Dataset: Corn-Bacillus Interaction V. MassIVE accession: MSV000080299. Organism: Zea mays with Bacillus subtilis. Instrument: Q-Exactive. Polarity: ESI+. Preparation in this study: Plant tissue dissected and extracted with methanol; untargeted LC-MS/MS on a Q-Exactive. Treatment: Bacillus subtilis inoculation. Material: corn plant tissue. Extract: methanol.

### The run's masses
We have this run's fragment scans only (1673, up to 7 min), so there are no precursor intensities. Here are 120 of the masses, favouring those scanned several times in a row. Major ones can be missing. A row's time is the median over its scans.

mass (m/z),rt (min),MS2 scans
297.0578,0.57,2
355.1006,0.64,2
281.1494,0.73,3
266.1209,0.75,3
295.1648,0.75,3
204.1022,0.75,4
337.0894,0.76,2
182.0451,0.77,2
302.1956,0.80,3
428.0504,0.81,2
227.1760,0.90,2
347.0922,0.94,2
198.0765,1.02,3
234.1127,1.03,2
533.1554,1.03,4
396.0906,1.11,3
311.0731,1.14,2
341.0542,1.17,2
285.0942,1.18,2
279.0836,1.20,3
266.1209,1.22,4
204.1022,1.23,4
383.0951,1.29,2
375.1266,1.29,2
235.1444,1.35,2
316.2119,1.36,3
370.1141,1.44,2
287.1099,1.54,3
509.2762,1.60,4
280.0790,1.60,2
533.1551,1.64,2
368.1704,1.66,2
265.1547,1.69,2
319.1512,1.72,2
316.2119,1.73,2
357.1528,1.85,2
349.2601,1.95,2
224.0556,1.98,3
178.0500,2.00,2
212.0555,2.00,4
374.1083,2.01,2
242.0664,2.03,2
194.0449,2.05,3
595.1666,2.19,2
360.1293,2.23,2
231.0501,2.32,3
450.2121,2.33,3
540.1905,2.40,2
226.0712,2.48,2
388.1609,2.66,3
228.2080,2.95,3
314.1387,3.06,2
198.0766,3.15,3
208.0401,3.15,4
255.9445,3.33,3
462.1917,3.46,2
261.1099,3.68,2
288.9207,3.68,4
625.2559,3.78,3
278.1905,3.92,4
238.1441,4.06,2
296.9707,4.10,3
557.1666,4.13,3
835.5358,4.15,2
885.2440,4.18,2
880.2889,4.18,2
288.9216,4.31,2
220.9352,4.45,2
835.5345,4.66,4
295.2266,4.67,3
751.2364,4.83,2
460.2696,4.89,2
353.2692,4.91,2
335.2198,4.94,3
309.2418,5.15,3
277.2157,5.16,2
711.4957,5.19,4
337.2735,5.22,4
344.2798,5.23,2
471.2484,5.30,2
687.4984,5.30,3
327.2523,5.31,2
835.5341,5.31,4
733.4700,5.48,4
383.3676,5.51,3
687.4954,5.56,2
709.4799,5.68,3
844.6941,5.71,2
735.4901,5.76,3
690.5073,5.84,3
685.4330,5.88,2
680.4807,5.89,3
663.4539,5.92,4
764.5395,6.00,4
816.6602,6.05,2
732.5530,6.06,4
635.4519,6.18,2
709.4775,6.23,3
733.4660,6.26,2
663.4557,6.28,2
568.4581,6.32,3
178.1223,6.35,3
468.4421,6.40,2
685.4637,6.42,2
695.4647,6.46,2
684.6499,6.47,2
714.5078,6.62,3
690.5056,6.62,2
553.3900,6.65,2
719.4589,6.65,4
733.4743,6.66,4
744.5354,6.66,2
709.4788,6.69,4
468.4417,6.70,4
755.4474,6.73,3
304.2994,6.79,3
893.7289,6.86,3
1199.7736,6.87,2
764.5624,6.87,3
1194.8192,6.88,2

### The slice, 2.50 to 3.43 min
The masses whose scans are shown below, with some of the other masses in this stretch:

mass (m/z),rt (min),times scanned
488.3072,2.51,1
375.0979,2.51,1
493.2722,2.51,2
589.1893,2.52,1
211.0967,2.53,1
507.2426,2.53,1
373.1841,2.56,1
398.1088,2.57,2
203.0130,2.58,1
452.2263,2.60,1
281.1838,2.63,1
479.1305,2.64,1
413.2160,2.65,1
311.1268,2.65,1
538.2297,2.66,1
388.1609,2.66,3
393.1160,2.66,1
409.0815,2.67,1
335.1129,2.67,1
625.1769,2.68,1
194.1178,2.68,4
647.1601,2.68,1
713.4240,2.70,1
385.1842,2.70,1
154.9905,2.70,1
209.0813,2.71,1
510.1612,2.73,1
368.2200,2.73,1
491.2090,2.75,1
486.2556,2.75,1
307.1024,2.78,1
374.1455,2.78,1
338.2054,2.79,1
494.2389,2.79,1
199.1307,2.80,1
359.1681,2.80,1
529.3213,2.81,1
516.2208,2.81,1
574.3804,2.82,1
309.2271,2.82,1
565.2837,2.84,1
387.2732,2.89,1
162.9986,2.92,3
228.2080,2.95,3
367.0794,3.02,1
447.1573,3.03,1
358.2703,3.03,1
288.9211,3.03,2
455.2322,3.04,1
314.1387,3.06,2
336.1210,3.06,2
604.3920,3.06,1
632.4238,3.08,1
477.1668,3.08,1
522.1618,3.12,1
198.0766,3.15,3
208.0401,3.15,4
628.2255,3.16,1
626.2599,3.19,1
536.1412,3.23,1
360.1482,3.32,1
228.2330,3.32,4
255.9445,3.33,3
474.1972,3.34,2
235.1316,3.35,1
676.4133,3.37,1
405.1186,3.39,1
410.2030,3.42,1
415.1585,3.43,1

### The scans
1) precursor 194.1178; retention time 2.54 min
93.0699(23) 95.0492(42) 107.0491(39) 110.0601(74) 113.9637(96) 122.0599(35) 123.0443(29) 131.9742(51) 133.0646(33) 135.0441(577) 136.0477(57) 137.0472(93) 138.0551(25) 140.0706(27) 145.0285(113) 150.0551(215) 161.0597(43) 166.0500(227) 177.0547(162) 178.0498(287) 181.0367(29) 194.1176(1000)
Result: Ion C11H16NO2+, likely [M+H]+ of C11H15NO2; structure open.

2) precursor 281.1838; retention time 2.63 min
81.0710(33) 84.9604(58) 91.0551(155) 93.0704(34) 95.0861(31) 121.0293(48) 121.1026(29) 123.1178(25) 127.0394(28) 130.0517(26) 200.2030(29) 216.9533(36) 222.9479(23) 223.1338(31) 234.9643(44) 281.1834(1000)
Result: Likely Leu-leu-ome, COC(=O)C(CC(C)C)NC(=O)C(N)CC(C)C or a close isomer (C13H26N2O3, [M+Na]+). Estimated probability 0.73. Likely class: Carboxylic acids and derivatives. Another ion of the same compound would help confirm this.
Peak assignments:
- 91.0551 = C7H7+
- 93.0704 = C7H9+
- 95.0861 = C7H11+
- 121.0293 = C7H5O2+
- 123.1178 = C9H15+
- 127.0394 = C6H7O3+
- 281.1834 = precursor

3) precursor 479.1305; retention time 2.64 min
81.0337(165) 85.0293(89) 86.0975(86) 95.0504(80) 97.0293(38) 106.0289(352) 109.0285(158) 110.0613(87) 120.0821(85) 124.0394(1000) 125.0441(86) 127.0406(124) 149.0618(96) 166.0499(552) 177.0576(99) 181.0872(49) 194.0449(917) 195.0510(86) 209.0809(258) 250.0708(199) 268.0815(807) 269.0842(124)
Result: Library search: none. Formula: undetermined. Fragments with one fitting formula: 124.0394 C6H6NO2+, 109.0285 C6H5O2+, 81.0337 C5H5O+.

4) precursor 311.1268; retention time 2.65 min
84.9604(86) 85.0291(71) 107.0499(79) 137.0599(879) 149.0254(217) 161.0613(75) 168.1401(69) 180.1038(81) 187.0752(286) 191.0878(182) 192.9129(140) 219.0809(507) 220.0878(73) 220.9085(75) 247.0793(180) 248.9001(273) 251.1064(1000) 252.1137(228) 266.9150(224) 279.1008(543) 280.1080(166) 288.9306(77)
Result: Best ion formula, uncertain: C19H19O4+. A better scan would help confirm this. Estimated probability 0.72.
Peak assignments:
- 85.0291 = C4H5O2+
- 107.0499 = C7H7O+
- 137.0599 = C8H9O2+
- 187.0752 = C12H11O2+
- 219.0809 = C16H11O+ (loss of C3H8O3)
- 251.1064 = C17H15O2+ (loss of C2H4O2)
- 252.1137 = C17H16O2+•
- 279.1008 = C18H15O3+ (loss of CH4O)

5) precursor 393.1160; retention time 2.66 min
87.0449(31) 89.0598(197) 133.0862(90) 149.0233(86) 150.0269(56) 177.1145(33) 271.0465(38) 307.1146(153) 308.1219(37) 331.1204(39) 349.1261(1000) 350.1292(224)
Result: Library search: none. Formula: undetermined. Mass differences fit CO2 to 349.1261, C3H2O3 to 307.1146. Fragments with one fitting formula: 133.0862 C6H13O3+, 89.0598 C4H9O2+. Commonly read as 89.0598 (polyethylene glycol unit), though other structures fit.

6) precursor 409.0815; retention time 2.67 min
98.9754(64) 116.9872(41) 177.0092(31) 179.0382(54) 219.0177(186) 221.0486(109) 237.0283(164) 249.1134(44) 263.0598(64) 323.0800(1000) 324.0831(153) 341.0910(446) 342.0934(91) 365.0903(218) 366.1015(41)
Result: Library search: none. Formula candidates: C16H17N4O7S+, score 0.49; C15H23O9P2+, score 0.42. Mass differences fit C3H2O3 to 323.0800.

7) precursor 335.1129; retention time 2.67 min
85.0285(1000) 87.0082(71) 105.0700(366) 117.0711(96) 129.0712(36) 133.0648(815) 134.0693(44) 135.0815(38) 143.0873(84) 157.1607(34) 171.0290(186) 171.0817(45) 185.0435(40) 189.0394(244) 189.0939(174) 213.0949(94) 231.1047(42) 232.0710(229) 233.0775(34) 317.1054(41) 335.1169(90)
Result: Best ion formula, uncertain: C17H19O7+. Another ion of the same compound would help confirm this. Estimated probability 0.64.
Peak assignments:
- 85.0285 = C4H5O2+
- 87.0082 = C3H3O3+
- 105.0700 = C8H9+
- 133.0648 = C9H9O+
- 171.0290 = C7H7O5+
- 189.0394 = C7H9O6+

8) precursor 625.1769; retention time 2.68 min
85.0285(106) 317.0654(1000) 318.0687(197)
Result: Neutral formula C28H32O16 ([M+H]+); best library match isorhamnetin-3-O-rutinoside, SMILES COc1cc(-c2oc3cc(O)cc(O)c3c(=O)c2OC2OC(COC3OC(C)C(O)C(O)C3O)C(O)C(O)C2O)ccc1O. The isomer Isorhamnetin 3-O-neohesperidoside (COc1cc(-c2oc3cc(O)cc(O)c3c(=O)c2OC2OC(CO)C(O)C(O)C2OC2OC(C)C(O)C(O)C2O)ccc1O) fits about as well. (Phenylpropanoids and polyketides / Flavonoids).
Peak assignments:
- 85.0285 = C4H5O2+
- 317.0654 = C16H13O7+

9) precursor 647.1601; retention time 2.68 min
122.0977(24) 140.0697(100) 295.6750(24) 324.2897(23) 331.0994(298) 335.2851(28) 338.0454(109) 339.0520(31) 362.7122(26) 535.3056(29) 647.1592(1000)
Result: Appears at about the same time as scan 8, and the two masses fit one molecule, C28H32O16, as [M+H]+ there and [M+Na]+ here. Likely isorhamnetin-3-O-rutinoside, COc1cc(-c2oc3cc(O)cc(O)c3c(=O)c2OC2OC(COC3OC(C)C(O)C(O)C3O)C(O)C(O)C2O)ccc1O or a close isomer (C28H32O16, [M+Na]+). Estimated probability 0.81. Likely class: Flavonoids. A better scan would help confirm this.
Chance of each structure for C28H32O16 [M+Na]+:
- isorhamnetin-3-O-rutinoside, COc1cc(-c2oc3cc(O)cc(O)c3c(=O)c2OC2OC(COC3OC(C)C(O)C(O)C3O)C(O)C(O)C2O)ccc1O, p=0.13
- Isorhamnetin 3-O-neohesperidoside, COc1cc(-c2oc3cc(O)cc(O)c3c(=O)c2OC2OC(CO)C(O)C(O)C2OC2OC(C)C(O)C(O)C2O)ccc1O, p=0.08
- 7-O-Methylrutin, COc1cc(O)c2c(=O)c(OC3OC(COC4OC(C)C(O)C(O)C4O)C(O)C(O)C3O)c(-c3ccc(O)c(O)c3)oc2c1, p=0.04
- not listed, p=0.75
Peak assignments:
- 331.0994 = C12H20NaO9+
- 647.1592 = precursor

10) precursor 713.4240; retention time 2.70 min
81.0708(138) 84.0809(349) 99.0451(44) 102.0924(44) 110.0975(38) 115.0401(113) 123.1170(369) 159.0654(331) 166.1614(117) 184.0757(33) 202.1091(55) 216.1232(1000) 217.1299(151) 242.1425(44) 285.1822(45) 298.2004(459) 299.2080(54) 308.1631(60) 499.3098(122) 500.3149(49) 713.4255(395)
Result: Best ion formula, uncertain: C36H61N2O12+. Estimated probability 0.67.
Peak assignments:
- 81.0708 = C6H9+
- 84.0809 = C5H10N+
- 99.0451 = C5H7O2+
- 102.0924 = C5H12NO+
- 123.1170 = C9H15+
- 159.0654 = C7H11O4+
- 216.1232 = C10H18NO4+
- 285.1822 = C14H25N2O4+
- 298.2004 = C16H28NO4+
- 499.3098 = C23H47O11+
- 713.4255 = precursor

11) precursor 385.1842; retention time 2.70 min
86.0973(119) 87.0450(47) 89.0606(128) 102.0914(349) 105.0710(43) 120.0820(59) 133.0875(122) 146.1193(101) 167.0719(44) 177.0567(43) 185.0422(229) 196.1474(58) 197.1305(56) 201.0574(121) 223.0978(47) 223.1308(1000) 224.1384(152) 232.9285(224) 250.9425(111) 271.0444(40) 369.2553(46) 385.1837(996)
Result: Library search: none. Formula: undetermined. Mass differences fit C6H10O5 to 223.1308. Fragments with one fitting formula: 102.0914 C5H12NO+.

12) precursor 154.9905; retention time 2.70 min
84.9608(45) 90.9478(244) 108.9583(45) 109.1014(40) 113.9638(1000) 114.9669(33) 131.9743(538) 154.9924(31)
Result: Reads as inorganic or metal-containing ion. Estimated probability 0.80.

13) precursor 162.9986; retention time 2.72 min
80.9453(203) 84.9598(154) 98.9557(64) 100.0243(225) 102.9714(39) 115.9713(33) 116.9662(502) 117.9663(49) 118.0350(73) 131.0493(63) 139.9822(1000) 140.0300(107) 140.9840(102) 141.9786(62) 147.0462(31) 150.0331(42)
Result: Reads as inorganic or metal-containing ion. Estimated probability 0.80.

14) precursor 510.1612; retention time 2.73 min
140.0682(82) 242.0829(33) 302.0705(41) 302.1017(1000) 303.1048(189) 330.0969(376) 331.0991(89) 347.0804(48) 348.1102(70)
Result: Best ion formula, uncertain: C23H28NO12+. A better scan would help confirm this. Estimated probability 0.69.
Peak assignments:
- 302.1017 = C16H16NO5+
- 330.0969 = C17H16NO6+

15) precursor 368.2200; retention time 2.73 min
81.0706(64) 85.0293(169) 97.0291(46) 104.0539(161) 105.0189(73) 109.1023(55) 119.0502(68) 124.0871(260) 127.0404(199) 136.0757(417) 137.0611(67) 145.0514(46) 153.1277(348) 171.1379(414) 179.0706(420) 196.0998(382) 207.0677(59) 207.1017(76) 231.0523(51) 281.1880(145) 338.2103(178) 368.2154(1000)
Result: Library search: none. Formula candidates: C16H35NO6P+, score 0.10. Mass differences fit CH2O to 338.2103. Fragments with one fitting formula: 153.1277 C10H17O+, 136.0757 C8H10NO+, 124.0871 C6H10N3+, 105.0189 C3H5O4+, 97.0291 C5H5O2+, 81.0706 C6H9+. Commonly read as 136.0757 (tyrosine immonium), though other structures fit.

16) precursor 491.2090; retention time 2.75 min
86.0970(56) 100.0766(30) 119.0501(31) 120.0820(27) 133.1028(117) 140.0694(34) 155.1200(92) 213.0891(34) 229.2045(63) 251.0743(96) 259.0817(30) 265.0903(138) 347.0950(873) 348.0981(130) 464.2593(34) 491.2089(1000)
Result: Tentatively Nonioside C, CCCCCCCC(=O)OC1OC(COC2OC(CO)C(O)C(O)C2O)C(O)C(O)C1O or a related isomer (C20H36O12, [M+Na]+). Estimated probability 0.52. Likely class: Fatty Acyls.
Peak assignments:
- 251.0743 = C7H16NaO8+
- 265.0903 = C8H18NaO8+
- 347.0950 = C12H20NaO10+
- 491.2089 = precursor

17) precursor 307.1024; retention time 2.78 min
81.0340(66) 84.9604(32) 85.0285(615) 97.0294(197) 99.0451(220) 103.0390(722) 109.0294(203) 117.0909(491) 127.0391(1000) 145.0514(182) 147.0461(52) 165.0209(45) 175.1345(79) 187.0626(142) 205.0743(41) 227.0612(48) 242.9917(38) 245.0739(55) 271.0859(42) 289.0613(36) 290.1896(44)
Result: Best ion formula, uncertain: C12H19O9+. This spectrum alone may not be enough to confirm it. Estimated probability 0.81.
Chance of each structure:
- CC(O)(CC(=O)O)CC(=O)OCC1OC(O)C(O)C(O)C1O as [M+H-H2O]+, p=0.28
- OCC1=CC(O)C(O)C(OC2C(CO)OC(O)C(O)C2O)O1 as [M+H-H2O]+, p=0.03
- CC(=O)OCC1OC(OC2COC(=O)C2)C(O)C(O)C1O as [M+H]+ (in silico), p=0.03
- not listed, p=0.66
Peak assignments:
- 81.0340 = C5H5O+
- 85.0285 = C4H5O2+
- 97.0294 = C5H5O2+
- 99.0451 = C5H7O2+
- 103.0390 = C4H7O3+
- 109.0294 = C6H5O2+
- 117.0909 = C6H13O2+
- 127.0391 = C6H7O3+

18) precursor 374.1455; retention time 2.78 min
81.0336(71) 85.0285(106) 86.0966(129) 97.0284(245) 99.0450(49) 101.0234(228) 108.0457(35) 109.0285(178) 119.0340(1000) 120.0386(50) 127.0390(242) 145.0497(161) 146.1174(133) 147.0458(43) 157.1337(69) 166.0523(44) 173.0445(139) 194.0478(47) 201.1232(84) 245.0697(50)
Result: Ion C16H24NO9+, likely [M+NH4]+ of C16H20O9; structure open. Estimated probability 0.89.
Chance of each structure for C16H20O9 [M+NH4]+:
- COC(=O)CC(=O)OCC1OC(Oc2ccccc2)C(O)C(O)C1O (in silico), p=0.16
- not listed, p=0.84
Peak assignments:
- 81.0336 = C5H5O+
- 85.0285 = C4H5O2+
- 97.0284 = C5H5O2+
- 99.0450 = C5H7O2+
- 101.0234 = C4H5O3+
- 109.0285 = C6H5O2+
- 119.0340 = C4H7O4+
- 127.0390 = C6H7O3+
- 145.0497 = C6H9O4+
- 173.0445 = C7H9O5+

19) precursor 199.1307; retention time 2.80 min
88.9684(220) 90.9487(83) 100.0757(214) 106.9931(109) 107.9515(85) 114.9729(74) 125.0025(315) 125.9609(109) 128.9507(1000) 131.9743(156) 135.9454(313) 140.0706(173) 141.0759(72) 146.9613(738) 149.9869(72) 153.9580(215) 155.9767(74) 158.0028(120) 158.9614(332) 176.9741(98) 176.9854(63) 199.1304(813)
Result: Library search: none. Formula: undetermined. Fragments with one fitting formula: 140.0706 C7H10NO2+.

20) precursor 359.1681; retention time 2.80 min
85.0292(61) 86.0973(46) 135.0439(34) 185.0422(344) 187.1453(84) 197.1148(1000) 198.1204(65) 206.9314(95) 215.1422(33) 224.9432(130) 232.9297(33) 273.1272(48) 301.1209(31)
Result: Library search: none. Formula candidates: C15H28NaO8+, score 0.18. Mass differences fit C6H10O5 to 197.1148. Fragments with one fitting formula: 85.0292 C4H5O2+.

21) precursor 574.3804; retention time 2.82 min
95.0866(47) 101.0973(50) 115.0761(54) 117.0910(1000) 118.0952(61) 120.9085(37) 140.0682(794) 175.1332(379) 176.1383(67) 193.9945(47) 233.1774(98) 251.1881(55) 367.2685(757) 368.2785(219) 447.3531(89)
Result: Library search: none. Formula: undetermined. Fragments with one fitting formula: 117.0910 C6H13O2+, 115.0761 C6H11O2+.

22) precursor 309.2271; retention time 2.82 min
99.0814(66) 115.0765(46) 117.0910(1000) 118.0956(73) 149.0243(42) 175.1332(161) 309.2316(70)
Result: Ion C15H33O6+, likely [M+H]+ of C15H32O6; structure open. Estimated probability 0.88. Likely class: Organooxygen compounds. A better scan would help confirm this.
Chance of each structure for C15H32O6 [M+H]+:
- PPG (5), CC(O)COC(C)COC(C)COC(C)COC(C)CO, p=0.20
- OCCCOCCCOCCCOCCCOCCCO, p=0.07
- CC(O)COCC(C)OC(C)COCC(C)OC(C)CO, p=0.03
- not listed, p=0.70
Peak assignments:
- 99.0814 = C6H11O+
- 115.0765 = C6H11O2+
- 117.0910 = C6H13O2+
- 175.1332 = C9H19O3+

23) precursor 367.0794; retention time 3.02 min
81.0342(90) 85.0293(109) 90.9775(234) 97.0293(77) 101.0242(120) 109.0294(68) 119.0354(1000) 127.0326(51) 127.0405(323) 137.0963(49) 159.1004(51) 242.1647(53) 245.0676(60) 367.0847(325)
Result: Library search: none. Formula: undetermined. Fragments with one fitting formula: 119.0354 C5H3N4+, 81.0342 C5H5O+.

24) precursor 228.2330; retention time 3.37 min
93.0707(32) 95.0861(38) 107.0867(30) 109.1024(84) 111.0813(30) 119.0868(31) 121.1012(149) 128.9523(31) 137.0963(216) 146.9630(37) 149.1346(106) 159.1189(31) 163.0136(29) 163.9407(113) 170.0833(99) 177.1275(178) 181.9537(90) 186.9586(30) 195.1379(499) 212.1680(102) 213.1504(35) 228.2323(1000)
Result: Best ion formula, uncertain: C14H30NO+. A better scan would help confirm this. Some main peaks are unassigned, so the spectrum may be mixed.

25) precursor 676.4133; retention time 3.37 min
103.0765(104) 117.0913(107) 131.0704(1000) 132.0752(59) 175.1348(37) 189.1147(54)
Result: Best ion formula, uncertain: C30H62NO15+. Estimated probability 0.63.
Peak assignments:
- 117.0913 = C6H13O2+
- 131.0704 = C6H11O3+

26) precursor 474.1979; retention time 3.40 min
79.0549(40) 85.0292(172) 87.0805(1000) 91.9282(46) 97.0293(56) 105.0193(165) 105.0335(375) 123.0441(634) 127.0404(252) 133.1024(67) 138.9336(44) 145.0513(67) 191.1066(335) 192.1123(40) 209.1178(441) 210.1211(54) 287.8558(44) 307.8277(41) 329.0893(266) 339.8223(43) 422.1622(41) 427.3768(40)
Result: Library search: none. Formula: undetermined. Fragments with one fitting formula: 123.0441 C7H7O2+, 87.0805 C5H11O+, 85.0292 C4H5O2+.

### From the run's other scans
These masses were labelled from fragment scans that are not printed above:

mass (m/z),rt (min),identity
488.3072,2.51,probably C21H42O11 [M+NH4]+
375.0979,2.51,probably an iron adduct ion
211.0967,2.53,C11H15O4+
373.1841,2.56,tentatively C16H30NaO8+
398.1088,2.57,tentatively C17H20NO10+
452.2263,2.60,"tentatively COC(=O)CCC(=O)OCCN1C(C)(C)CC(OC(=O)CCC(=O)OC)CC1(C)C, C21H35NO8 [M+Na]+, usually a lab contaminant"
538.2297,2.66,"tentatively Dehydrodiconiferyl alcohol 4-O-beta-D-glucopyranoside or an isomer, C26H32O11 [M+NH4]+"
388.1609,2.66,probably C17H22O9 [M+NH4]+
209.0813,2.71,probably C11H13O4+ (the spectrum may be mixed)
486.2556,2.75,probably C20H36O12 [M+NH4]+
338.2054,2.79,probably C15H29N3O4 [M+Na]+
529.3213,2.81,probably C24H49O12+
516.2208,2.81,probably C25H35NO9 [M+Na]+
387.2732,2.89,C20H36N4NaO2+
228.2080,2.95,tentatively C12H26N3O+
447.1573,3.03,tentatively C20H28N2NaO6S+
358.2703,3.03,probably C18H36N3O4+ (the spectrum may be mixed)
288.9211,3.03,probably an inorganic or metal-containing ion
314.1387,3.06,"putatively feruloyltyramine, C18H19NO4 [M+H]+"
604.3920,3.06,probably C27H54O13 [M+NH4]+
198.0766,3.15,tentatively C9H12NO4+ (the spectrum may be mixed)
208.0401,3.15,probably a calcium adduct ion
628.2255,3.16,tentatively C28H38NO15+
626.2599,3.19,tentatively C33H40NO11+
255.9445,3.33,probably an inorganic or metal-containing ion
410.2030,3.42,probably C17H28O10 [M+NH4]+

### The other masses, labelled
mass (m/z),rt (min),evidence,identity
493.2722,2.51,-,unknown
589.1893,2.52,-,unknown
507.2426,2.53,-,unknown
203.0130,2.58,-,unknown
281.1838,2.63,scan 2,"likely Leu-leu-ome or an isomer, C13H26N2O3 [M+Na]+"
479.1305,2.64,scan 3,unknown
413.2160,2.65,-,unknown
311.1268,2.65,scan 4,tentatively C19H19O4+
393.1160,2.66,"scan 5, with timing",probably [M+Na]+ of the molecule that gives 388.1609 (C17H22O9)
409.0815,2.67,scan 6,unknown
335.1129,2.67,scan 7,tentatively C17H19O7+
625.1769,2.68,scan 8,"putatively isorhamnetin-3-O-rutinoside or an isomer, C28H32O16 [M+H]+"
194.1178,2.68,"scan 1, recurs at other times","probably C11H15NO2 [M+H]+ (perhaps background, or a peak's tail)"
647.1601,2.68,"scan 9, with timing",probably [M+Na]+ of the molecule that gives 625.1769 (putatively isorhamnetin-3-O-rutinoside or an isomer)
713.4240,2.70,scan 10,tentatively C36H61N2O12+
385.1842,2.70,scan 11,unknown
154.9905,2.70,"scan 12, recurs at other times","probably an inorganic or metal-containing ion (perhaps background, or a peak's tail)"
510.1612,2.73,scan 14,tentatively C23H28NO12+
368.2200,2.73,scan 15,unknown
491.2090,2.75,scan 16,"tentatively Nonioside C or an isomer, C20H36O12 [M+Na]+"
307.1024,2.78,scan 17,tentatively C12H19O9+
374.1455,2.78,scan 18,probably C16H20O9 [M+NH4]+
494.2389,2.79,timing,probably [M+H]+ of the molecule that gives 516.2208 (C25H35NO9)
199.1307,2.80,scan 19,unknown
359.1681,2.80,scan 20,unknown
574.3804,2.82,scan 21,unknown
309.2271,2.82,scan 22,probably C15H32O6 [M+H]+
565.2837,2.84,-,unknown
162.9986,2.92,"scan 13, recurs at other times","probably an inorganic or metal-containing ion (perhaps background, or a peak's tail)"
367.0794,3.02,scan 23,unknown
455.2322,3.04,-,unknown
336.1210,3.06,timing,probably [M+Na]+ of the molecule that gives 314.1387 (putatively feruloyltyramine)
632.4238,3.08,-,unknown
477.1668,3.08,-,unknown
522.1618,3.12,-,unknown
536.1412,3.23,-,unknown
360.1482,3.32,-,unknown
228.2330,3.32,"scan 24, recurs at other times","tentatively C14H30NO+ (the spectrum may be mixed) (perhaps background, or a peak's tail)"
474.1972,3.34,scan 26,unknown
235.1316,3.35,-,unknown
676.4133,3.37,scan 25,tentatively C30H62NO15+
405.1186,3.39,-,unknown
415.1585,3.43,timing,probably [M+Na]+ of the molecule that gives 410.2030 (C17H28O10)

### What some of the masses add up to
- At 2.66 min, 2 masses probably come from one molecule, C17H22O9: 388.1609 [M+NH4]+ and 393.1160 [M+Na]+.
- At 2.68 min, 2 masses probably come from one molecule, putatively isorhamnetin-3-O-rutinoside or an isomer (C28H32O16): 625.1769 [M+H]+ and 647.1601 [M+Na]+.
- At 2.81 min, 2 masses probably come from one molecule, C25H35NO9: 516.2208 [M+Na]+ and 494.2389 [M+H]+.
- At 3.06 min, 2 masses probably come from one molecule, putatively feruloyltyramine (C18H19NO4): 314.1387 [M+H]+ and 336.1210 [M+Na]+.
- At 3.42 min, 2 masses probably come from one molecule, C17H28O10: 410.2030 [M+NH4]+ and 415.1585 [M+Na]+.